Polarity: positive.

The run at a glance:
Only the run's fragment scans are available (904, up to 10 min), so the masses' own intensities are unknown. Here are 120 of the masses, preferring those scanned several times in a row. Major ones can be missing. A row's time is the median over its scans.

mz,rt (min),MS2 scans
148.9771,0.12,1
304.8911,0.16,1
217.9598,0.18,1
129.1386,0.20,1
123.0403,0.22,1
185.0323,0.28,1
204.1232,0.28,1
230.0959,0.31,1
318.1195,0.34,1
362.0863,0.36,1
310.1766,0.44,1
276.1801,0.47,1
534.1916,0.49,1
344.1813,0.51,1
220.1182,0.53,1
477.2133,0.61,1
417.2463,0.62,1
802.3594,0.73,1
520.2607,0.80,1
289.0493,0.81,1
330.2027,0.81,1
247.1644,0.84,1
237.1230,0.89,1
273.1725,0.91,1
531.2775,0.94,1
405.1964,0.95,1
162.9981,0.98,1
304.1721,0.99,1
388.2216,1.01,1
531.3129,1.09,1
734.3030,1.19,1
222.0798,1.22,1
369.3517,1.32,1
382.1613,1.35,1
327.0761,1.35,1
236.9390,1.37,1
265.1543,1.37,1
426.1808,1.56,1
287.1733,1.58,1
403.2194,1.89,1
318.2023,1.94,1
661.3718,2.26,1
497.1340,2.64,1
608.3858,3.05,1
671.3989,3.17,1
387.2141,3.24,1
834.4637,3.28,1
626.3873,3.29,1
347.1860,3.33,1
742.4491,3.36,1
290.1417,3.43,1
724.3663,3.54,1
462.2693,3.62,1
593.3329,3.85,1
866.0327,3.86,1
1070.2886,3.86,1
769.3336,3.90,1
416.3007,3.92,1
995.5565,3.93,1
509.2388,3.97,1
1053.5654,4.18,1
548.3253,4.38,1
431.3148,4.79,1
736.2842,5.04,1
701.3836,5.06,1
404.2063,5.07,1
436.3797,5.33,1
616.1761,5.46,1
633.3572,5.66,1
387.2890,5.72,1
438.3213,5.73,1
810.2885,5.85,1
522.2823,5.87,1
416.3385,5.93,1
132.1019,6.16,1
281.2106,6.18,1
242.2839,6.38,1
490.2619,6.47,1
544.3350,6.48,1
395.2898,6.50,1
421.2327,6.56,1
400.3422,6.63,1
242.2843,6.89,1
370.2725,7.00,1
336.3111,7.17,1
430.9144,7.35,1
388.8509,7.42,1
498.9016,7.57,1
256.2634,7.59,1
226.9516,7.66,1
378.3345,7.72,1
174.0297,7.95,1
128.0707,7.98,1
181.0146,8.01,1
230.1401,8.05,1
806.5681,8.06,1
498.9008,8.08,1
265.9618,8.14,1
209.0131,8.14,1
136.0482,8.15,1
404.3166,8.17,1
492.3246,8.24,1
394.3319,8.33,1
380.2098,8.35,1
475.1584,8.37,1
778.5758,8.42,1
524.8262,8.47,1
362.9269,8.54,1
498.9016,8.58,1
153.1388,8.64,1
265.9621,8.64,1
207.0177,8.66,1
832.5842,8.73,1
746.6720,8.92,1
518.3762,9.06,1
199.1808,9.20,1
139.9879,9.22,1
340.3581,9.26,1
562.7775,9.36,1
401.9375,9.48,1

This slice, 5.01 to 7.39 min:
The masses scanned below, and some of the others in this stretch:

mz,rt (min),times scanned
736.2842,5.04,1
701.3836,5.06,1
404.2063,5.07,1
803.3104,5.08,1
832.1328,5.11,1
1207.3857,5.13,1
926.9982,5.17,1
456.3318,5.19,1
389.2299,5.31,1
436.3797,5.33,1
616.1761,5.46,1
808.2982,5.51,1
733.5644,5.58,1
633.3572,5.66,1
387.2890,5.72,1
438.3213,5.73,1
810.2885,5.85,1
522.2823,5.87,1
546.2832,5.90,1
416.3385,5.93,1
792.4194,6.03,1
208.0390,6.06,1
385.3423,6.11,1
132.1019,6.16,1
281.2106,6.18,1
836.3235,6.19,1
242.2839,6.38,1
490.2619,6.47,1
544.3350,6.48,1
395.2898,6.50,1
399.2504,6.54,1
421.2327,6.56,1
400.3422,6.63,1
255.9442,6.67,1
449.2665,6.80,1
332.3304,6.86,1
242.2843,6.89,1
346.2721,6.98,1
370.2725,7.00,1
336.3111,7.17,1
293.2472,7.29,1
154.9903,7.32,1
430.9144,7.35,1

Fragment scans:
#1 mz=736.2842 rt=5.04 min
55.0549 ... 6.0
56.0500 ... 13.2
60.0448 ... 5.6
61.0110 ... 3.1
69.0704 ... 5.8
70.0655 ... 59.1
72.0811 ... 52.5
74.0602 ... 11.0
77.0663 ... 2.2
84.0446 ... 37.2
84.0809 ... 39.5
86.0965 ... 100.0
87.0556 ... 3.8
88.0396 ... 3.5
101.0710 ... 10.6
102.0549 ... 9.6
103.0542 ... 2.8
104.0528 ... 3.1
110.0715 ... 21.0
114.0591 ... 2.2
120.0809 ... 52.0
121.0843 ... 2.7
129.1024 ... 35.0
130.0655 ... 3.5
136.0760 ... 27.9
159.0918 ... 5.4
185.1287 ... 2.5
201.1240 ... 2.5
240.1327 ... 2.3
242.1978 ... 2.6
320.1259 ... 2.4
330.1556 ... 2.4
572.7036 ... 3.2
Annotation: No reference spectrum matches. Formula: undetermined. By mass alone: 159.0918 C10H11N2+, 136.0760 C8H10NO+, 129.1024 C6H13N2O+, 120.0809 C8H10N+, 110.0715 C5H8N3+, 102.0549 C4H8NO2+, 101.0710 C4H9N2O+, 86.0965 C5H12N+, 84.0809 C5H10N+, 84.0446 C4H6NO+, 74.0602 C3H8NO+, 72.0811 C4H10N+, 70.0655 C4H8N+, 69.0704 C5H9+, 60.0448 C2H6NO+, 56.0500 C3H6N+, 55.0549 C4H7+. Often a marker: 136.0760 (tyrosine immonium), 120.0809 (phenylalanine immonium), 110.0715 (histidine immonium); isomers are possible.

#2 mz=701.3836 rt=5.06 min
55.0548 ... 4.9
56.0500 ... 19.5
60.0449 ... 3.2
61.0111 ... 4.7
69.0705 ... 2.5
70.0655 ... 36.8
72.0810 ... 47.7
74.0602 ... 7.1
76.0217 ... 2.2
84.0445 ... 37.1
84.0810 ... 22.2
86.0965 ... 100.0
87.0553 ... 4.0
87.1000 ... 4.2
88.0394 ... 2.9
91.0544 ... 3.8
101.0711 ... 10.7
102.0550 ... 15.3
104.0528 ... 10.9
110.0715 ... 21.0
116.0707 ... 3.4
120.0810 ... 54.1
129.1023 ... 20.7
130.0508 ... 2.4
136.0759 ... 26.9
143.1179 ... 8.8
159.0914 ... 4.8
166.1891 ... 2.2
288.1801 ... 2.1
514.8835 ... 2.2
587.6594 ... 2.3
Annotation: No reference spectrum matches. Formula: undetermined. By mass alone: 143.1179 C7H15N2O+, 136.0759 C8H10NO+, 129.1023 C6H13N2O+, 120.0810 C8H10N+, 110.0715 C5H8N3+, 102.0550 C4H8NO2+, 101.0711 C4H9N2O+, 86.0965 C5H12N+, 84.0810 C5H10N+, 84.0445 C4H6NO+, 74.0602 C3H8NO+, 72.0810 C4H10N+, 70.0655 C4H8N+, 56.0500 C3H6N+. Often a marker: 136.0759 (tyrosine immonium), 120.0810 (phenylalanine immonium), 110.0715 (histidine immonium); isomers are possible.

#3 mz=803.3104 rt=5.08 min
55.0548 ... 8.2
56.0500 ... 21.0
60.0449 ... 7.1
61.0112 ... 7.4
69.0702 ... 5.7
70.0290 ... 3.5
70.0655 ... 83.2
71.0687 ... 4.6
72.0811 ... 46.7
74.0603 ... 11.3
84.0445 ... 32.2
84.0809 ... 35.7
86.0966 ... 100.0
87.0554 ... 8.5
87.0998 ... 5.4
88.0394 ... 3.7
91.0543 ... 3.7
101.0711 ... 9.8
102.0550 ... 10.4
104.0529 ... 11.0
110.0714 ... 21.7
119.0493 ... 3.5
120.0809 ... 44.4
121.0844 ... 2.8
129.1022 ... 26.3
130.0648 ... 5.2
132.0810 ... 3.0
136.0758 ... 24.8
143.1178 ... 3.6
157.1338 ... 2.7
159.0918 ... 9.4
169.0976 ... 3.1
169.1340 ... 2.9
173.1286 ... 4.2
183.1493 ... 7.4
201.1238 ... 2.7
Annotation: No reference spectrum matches. Formula: undetermined. By mass alone: 159.0918 C10H11N2+, 136.0758 C8H10NO+, 130.0648 C9H8N+, 129.1022 C6H13N2O+, 120.0809 C8H10N+, 110.0714 C5H8N3+, 102.0550 C4H8NO2+, 101.0711 C4H9N2O+, 87.0554 C3H7N2O+, 86.0966 C5H12N+, 84.0809 C5H10N+, 84.0445 C4H6NO+, 74.0603 C3H8NO+, 72.0811 C4H10N+, 70.0655 C4H8N+, 69.0702 C5H9+, 60.0449 C2H6NO+, 56.0500 C3H6N+, 55.0548 C4H7+. Often a marker: 136.0758 (tyrosine immonium), 120.0809 (phenylalanine immonium), 110.0714 (histidine immonium); isomers are possible.

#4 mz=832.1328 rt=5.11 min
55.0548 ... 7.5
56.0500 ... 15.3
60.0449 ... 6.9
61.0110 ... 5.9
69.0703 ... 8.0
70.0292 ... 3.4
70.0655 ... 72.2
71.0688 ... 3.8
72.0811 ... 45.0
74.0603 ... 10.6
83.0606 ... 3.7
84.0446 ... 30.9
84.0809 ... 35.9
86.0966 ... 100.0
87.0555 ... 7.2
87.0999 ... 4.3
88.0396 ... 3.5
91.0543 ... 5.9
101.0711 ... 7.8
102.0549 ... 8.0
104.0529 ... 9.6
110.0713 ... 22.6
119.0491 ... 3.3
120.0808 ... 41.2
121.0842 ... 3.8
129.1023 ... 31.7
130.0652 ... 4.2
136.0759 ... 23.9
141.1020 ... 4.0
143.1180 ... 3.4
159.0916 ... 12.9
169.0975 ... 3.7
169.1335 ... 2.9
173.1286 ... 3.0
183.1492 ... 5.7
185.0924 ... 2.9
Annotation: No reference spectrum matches. Formula: undetermined. By mass alone: 159.0916 C10H11N2+, 136.0759 C8H10NO+, 129.1023 C6H13N2O+, 120.0808 C8H10N+, 110.0713 C5H8N3+, 102.0549 C4H8NO2+, 101.0711 C4H9N2O+, 91.0543 C7H7+, 87.0555 C3H7N2O+, 86.0966 C5H12N+, 84.0809 C5H10N+, 84.0446 C4H6NO+, 74.0603 C3H8NO+, 72.0811 C4H10N+, 70.0655 C4H8N+, 69.0703 C5H9+, 60.0449 C2H6NO+, 56.0500 C3H6N+, 55.0548 C4H7+. Often a marker: 136.0759 (tyrosine immonium), 120.0808 (phenylalanine immonium), 110.0713 (histidine immonium); isomers are possible.

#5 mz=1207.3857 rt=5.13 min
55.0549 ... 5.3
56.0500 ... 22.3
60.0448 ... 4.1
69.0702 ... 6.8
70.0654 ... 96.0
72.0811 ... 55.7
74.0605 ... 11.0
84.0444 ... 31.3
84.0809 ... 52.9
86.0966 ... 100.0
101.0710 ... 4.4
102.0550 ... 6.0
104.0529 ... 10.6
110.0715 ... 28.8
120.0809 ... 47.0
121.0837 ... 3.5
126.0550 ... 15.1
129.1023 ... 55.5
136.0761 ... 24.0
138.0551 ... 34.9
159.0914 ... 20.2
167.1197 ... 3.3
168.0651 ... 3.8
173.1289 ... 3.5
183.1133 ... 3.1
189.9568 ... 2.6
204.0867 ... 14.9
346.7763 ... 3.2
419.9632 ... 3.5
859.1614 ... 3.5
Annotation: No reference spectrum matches. Formula: undetermined. By mass alone: 159.0914 C10H11N2+, 138.0551 C7H8NO2+, 136.0761 C8H10NO+, 129.1023 C6H13N2O+, 126.0550 C6H8NO2+, 120.0809 C8H10N+, 110.0715 C5H8N3+, 102.0550 C4H8NO2+, 86.0966 C5H12N+, 84.0809 C5H10N+, 84.0444 C4H6NO+, 74.0605 C3H8NO+, 72.0811 C4H10N+, 70.0654 C4H8N+, 69.0702 C5H9+, 56.0500 C3H6N+, 55.0549 C4H7+. Often a marker: 159.0914 (tryptophan immonium), 136.0761 (tyrosine immonium), 120.0809 (phenylalanine immonium); isomers are possible.

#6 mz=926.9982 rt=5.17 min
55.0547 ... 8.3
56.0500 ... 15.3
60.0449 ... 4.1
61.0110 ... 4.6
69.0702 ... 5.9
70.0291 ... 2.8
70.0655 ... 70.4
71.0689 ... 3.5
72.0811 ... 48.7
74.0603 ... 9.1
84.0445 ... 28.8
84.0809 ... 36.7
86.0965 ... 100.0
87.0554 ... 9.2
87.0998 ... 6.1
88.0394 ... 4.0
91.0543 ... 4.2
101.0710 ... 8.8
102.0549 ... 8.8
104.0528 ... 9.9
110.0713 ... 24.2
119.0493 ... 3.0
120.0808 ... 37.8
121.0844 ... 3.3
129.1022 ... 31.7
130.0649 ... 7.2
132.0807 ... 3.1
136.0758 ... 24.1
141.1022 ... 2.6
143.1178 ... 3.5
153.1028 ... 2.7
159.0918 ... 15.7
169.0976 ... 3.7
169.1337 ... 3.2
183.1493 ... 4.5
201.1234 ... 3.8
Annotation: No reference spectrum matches. Formula: undetermined. By mass alone: 159.0918 C10H11N2+, 136.0758 C8H10NO+, 130.0649 C9H8N+, 129.1022 C6H13N2O+, 120.0808 C8H10N+, 110.0713 C5H8N3+, 102.0549 C4H8NO2+, 101.0710 C4H9N2O+, 87.0554 C3H7N2O+, 86.0965 C5H12N+, 84.0809 C5H10N+, 84.0445 C4H6NO+, 74.0603 C3H8NO+, 72.0811 C4H10N+, 70.0655 C4H8N+, 69.0702 C5H9+, 56.0500 C3H6N+, 55.0547 C4H7+. Often a marker: 159.0918 (tryptophan immonium), 136.0758 (tyrosine immonium), 120.0808 (phenylalanine immonium); isomers are possible.

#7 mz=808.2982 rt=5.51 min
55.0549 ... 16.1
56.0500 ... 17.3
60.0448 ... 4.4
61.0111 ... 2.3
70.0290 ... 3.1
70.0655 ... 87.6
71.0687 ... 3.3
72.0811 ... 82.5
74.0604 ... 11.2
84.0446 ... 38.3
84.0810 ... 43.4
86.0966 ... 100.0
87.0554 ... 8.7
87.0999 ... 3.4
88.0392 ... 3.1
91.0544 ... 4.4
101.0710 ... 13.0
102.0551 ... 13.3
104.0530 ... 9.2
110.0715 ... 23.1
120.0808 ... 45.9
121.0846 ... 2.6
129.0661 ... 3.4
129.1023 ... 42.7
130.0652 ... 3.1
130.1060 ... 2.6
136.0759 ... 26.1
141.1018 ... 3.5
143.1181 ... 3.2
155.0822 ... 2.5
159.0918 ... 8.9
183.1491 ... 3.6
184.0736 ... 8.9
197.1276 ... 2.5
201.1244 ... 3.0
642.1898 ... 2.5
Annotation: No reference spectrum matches. Formula: undetermined. By mass alone: 159.0918 C10H11N2+, 136.0759 C8H10NO+, 129.1023 C6H13N2O+, 120.0808 C8H10N+, 110.0715 C5H8N3+, 102.0551 C4H8NO2+, 101.0710 C4H9N2O+, 87.0554 C3H7N2O+, 86.0966 C5H12N+, 84.0810 C5H10N+, 84.0446 C4H6NO+, 74.0604 C3H8NO+, 72.0811 C4H10N+, 70.0655 C4H8N+, 56.0500 C3H6N+, 55.0549 C4H7+. Often a marker: 136.0759 (tyrosine immonium), 120.0808 (phenylalanine immonium), 110.0715 (histidine immonium); isomers are possible.

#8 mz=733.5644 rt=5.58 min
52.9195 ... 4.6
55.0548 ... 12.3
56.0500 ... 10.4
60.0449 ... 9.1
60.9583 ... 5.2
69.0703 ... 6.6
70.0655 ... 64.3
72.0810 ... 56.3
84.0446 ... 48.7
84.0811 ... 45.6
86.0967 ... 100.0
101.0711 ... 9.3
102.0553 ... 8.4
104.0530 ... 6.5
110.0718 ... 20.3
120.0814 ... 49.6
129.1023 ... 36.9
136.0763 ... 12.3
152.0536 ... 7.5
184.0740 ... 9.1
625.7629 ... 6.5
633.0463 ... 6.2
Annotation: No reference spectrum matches. Formula: undetermined. By mass alone: 136.0763 C8H10NO+, 129.1023 C6H13N2O+, 120.0814 C8H10N+, 102.0553 C4H8NO2+, 101.0711 C4H9N2O+, 86.0967 C5H12N+, 84.0811 C5H10N+, 84.0446 C4H6NO+, 72.0810 C4H10N+, 70.0655 C4H8N+, 69.0703 C5H9+, 60.0449 C2H6NO+, 56.0500 C3H6N+, 55.0548 C4H7+. Often a marker: 120.0814 (phenylalanine immonium), 84.0811 (lysine or pipecolate immonium), 84.0446 (glutamate or glutamine fragment); isomers are possible.

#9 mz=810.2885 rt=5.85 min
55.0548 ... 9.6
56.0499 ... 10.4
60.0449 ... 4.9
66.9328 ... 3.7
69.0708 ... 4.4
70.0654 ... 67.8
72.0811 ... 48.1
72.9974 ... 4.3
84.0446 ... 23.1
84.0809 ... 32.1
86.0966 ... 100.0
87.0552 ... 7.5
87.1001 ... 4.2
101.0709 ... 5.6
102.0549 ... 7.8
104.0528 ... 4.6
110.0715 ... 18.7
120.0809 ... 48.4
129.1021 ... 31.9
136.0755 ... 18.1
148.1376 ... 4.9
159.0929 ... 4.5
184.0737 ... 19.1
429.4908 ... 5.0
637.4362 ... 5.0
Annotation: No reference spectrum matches. Formula: undetermined. By mass alone: 120.0809 C8H10N+, 110.0715 C5H8N3+, 102.0549 C4H8NO2+, 101.0709 C4H9N2O+, 87.0552 C3H7N2O+, 86.0966 C5H12N+, 84.0809 C5H10N+, 84.0446 C4H6NO+, 72.0811 C4H10N+, 70.0654 C4H8N+, 56.0499 C3H6N+, 55.0548 C4H7+. Often a marker: 120.0809 (phenylalanine immonium), 110.0715 (histidine immonium), 84.0809 (lysine or pipecolate immonium); isomers are possible.

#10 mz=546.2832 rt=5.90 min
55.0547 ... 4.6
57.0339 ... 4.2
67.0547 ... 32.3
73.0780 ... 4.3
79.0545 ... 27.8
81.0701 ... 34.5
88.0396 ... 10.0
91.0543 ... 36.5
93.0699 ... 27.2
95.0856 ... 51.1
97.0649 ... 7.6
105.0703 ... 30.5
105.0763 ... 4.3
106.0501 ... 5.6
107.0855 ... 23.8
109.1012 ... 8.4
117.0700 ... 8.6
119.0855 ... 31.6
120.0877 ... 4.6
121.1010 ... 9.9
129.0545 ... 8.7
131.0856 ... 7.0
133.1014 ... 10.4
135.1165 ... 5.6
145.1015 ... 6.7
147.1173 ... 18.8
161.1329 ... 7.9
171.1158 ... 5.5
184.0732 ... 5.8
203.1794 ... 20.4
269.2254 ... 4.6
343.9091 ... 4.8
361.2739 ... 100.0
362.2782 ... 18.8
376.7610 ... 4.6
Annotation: Ion formula C26H45NO9P+; adduct and structure open. Likely class: Glycerophospholipids.
Peaks:
- 361.2739 C23H37O3+
- 203.1794 C15H23+
- 184.0732 C5H15NO4P+
- 161.1329 C12H17+
- 147.1173 C11H15+
- 145.1015 C11H13+
- 135.1165 C10H15+
- 133.1014 C10H13+
- 131.0856 C10H11+
- 129.0545 C6H9O3+
- 121.1010 C9H13+
- 119.0855 C9H11+
- 117.0700 C9H9+
- 109.1012 C8H13+
- 107.0855 C8H11+
- 106.0501 C3H8NO3+
- 105.0703 C8H9+
- 97.0649 C6H9O+
- 95.0856 C7H11+
- 93.0699 C7H9+
- 91.0543 C7H7+
- 88.0396 C3H6NO2+
- 81.0701 C6H9+
- 79.0545 C6H7+
- 67.0547 C5H7+
- 57.0339 C3H5O+
- 55.0547 C4H7+

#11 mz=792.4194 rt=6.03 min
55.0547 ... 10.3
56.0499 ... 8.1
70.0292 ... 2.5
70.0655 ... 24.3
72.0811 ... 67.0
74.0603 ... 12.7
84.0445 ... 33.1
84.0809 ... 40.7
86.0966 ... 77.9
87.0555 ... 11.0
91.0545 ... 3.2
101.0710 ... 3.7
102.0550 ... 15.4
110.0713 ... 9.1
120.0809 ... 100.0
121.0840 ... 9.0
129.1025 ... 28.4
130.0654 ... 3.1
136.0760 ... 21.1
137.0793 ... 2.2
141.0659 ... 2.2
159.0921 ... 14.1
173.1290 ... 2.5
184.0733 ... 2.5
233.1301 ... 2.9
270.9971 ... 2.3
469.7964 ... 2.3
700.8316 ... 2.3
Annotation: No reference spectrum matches. Formula: undetermined. By mass alone: 159.0921 C10H11N2+, 136.0760 C8H10NO+, 129.1025 C6H13N2O+, 120.0809 C8H10N+, 110.0713 C5H8N3+, 102.0550 C4H8NO2+, 87.0555 C3H7N2O+, 86.0966 C5H12N+, 84.0809 C5H10N+, 84.0445 C4H6NO+, 74.0603 C3H8NO+, 72.0811 C4H10N+, 70.0655 C4H8N+, 56.0499 C3H6N+, 55.0547 C4H7+. Often a marker: 136.0760 (tyrosine immonium), 120.0809 (phenylalanine immonium), 84.0809 (lysine or pipecolate immonium); isomers are possible.

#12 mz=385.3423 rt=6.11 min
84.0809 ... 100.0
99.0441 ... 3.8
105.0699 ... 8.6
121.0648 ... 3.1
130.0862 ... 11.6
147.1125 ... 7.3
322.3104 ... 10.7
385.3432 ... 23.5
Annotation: Ion C22H45N2O3+, likely [M+H]+ of C22H44N2O3; structure open. Likely class: Carboxylic acids and derivatives.
Peaks:
- 385.3432 C22H45N2O3+ (precursor)
- 322.3104 C21H40NO+ (CH5NO2 lost)
- 147.1125 C6H15N2O2+
- 130.0862 C6H12NO2+
- 105.0699 C8H9+
- 84.0809 C5H10N+
Possible structures for C22H44N2O3 [M+H]+ (probability):
- 2-amino-6-(hexadecanoylamino)hexanoic acid, CCCCCCCCCCCCCCCC(=O)NCCCCC(N)C(=O)O (0.18)
- Lys-C16:0, CCCCCCCCCCCCCCCC(=O)NC(CCCCN)C(=O)O (0.12)
- none of these (0.70)

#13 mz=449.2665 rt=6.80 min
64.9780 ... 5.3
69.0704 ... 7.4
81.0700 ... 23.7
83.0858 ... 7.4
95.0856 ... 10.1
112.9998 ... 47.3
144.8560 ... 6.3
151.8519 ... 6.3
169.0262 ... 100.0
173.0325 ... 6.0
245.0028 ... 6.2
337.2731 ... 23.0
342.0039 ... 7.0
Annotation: Tentatively CCCCCC=CCC=CCCCCCCCC(=O)OCC(O)COP(=O)(O)OC or a related isomer (C22H41O7P, [M+H]+).
Peaks:
- 337.2731 C21H37O3+
- 169.0262 C4H10O5P+
- 112.9998 CH6O4P+
- 95.0856 C7H11+
- 83.0858 C6H11+
- 81.0700 C6H9+
- 69.0704 C5H9+

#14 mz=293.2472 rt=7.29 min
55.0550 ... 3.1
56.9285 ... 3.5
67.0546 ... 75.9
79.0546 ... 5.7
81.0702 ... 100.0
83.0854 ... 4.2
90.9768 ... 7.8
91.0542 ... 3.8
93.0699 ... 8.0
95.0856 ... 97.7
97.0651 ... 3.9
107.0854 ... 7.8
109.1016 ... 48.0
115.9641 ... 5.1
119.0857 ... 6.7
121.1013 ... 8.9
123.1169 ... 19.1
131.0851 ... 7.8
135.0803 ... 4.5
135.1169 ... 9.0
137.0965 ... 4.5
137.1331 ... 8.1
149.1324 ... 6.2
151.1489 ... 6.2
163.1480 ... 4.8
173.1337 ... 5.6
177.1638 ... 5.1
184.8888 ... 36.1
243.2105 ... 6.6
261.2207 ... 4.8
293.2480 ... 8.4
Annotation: Tentatively the lipid FA 18:3 methyl ester (C19H32O2, [M+H]+).
Peaks:
- 293.2480 C19H33O2+ (precursor)
- 261.2207 C18H29O+ (CH4O lost)
- 243.2105 C18H27+
- 177.1638 C13H21+
- 163.1480 C12H19+
- 151.1489 C11H19+
- 149.1324 C11H17+
- 137.1331 C10H17+
- 137.0965 C9H13O+
- 135.1169 C10H15+
- 135.0803 C9H11O+
- 131.0851 C10H11+
- 123.1169 C9H15+
- 121.1013 C9H13+
- 119.0857 C9H11+
- 109.1016 C8H13+
- 107.0854 C8H11+
- 95.0856 C7H11+
- 93.0699 C7H9+
- 83.0854 C6H11+
- 81.0702 C6H9+
- 79.0546 C6H7+
- 67.0546 C5H7+

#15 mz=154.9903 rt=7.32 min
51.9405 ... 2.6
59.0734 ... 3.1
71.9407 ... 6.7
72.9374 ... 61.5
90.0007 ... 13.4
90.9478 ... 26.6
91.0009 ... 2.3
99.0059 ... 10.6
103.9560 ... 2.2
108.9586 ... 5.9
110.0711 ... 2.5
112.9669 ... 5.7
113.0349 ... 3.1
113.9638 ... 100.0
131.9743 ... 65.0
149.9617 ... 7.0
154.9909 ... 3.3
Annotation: Likely inorganic or metal-containing ion.

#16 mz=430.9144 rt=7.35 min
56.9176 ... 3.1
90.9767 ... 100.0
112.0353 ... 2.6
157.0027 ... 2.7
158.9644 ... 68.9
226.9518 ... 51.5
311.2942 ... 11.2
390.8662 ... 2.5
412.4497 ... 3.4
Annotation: Likely salt cluster ion.

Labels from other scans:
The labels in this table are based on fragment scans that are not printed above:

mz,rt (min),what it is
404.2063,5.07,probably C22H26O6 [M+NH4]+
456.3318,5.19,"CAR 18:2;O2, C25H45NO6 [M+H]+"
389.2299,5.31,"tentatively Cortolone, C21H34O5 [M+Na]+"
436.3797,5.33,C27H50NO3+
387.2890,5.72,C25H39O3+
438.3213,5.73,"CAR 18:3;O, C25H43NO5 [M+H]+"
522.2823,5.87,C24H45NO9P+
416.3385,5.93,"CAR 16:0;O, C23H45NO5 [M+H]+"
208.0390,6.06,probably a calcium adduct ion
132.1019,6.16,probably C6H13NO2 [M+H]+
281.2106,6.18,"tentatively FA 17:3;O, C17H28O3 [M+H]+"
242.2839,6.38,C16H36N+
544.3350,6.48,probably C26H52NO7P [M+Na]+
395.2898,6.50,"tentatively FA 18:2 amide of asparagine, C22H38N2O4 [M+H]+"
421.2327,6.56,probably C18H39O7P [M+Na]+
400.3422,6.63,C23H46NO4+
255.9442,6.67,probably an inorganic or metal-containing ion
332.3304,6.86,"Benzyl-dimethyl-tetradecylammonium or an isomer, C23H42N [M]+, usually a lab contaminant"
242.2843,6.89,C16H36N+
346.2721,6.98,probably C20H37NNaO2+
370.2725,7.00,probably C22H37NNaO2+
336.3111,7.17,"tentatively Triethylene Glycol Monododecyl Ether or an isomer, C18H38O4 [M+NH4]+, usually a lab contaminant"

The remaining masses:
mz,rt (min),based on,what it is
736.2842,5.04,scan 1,not assigned
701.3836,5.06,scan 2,not assigned
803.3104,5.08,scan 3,not assigned
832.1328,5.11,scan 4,not assigned
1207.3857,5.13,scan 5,not assigned
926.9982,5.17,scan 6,not assigned
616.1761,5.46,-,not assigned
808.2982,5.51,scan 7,not assigned
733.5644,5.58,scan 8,not assigned
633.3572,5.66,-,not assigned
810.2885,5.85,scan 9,not assigned
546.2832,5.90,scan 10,C26H45NO9P+
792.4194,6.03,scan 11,not assigned
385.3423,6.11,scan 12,probably C22H44N2O3 [M+H]+
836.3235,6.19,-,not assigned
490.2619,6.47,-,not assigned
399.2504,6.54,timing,probably [M+H]+ of the molecule that gives 421.2327 (C18H39O7P)
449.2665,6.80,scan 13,"tentatively CCCCCC=CCC=CCCCCCCCC(=O)OCC(O)COP(=O)(O)OC or an isomer, C22H41O7P [M+H]+"
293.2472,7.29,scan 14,"tentatively FA 18:3 methyl ester, C19H32O2 [M+H]+"
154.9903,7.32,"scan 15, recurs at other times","probably an inorganic or metal-containing ion (perhaps background, or a peak's tail)"
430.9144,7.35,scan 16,probably a salt cluster ion

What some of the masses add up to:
- At 6.56 min, 2 masses probably come from one molecule, C18H39O7P: 421.2327 [M+Na]+ and 399.2504 [M+H]+.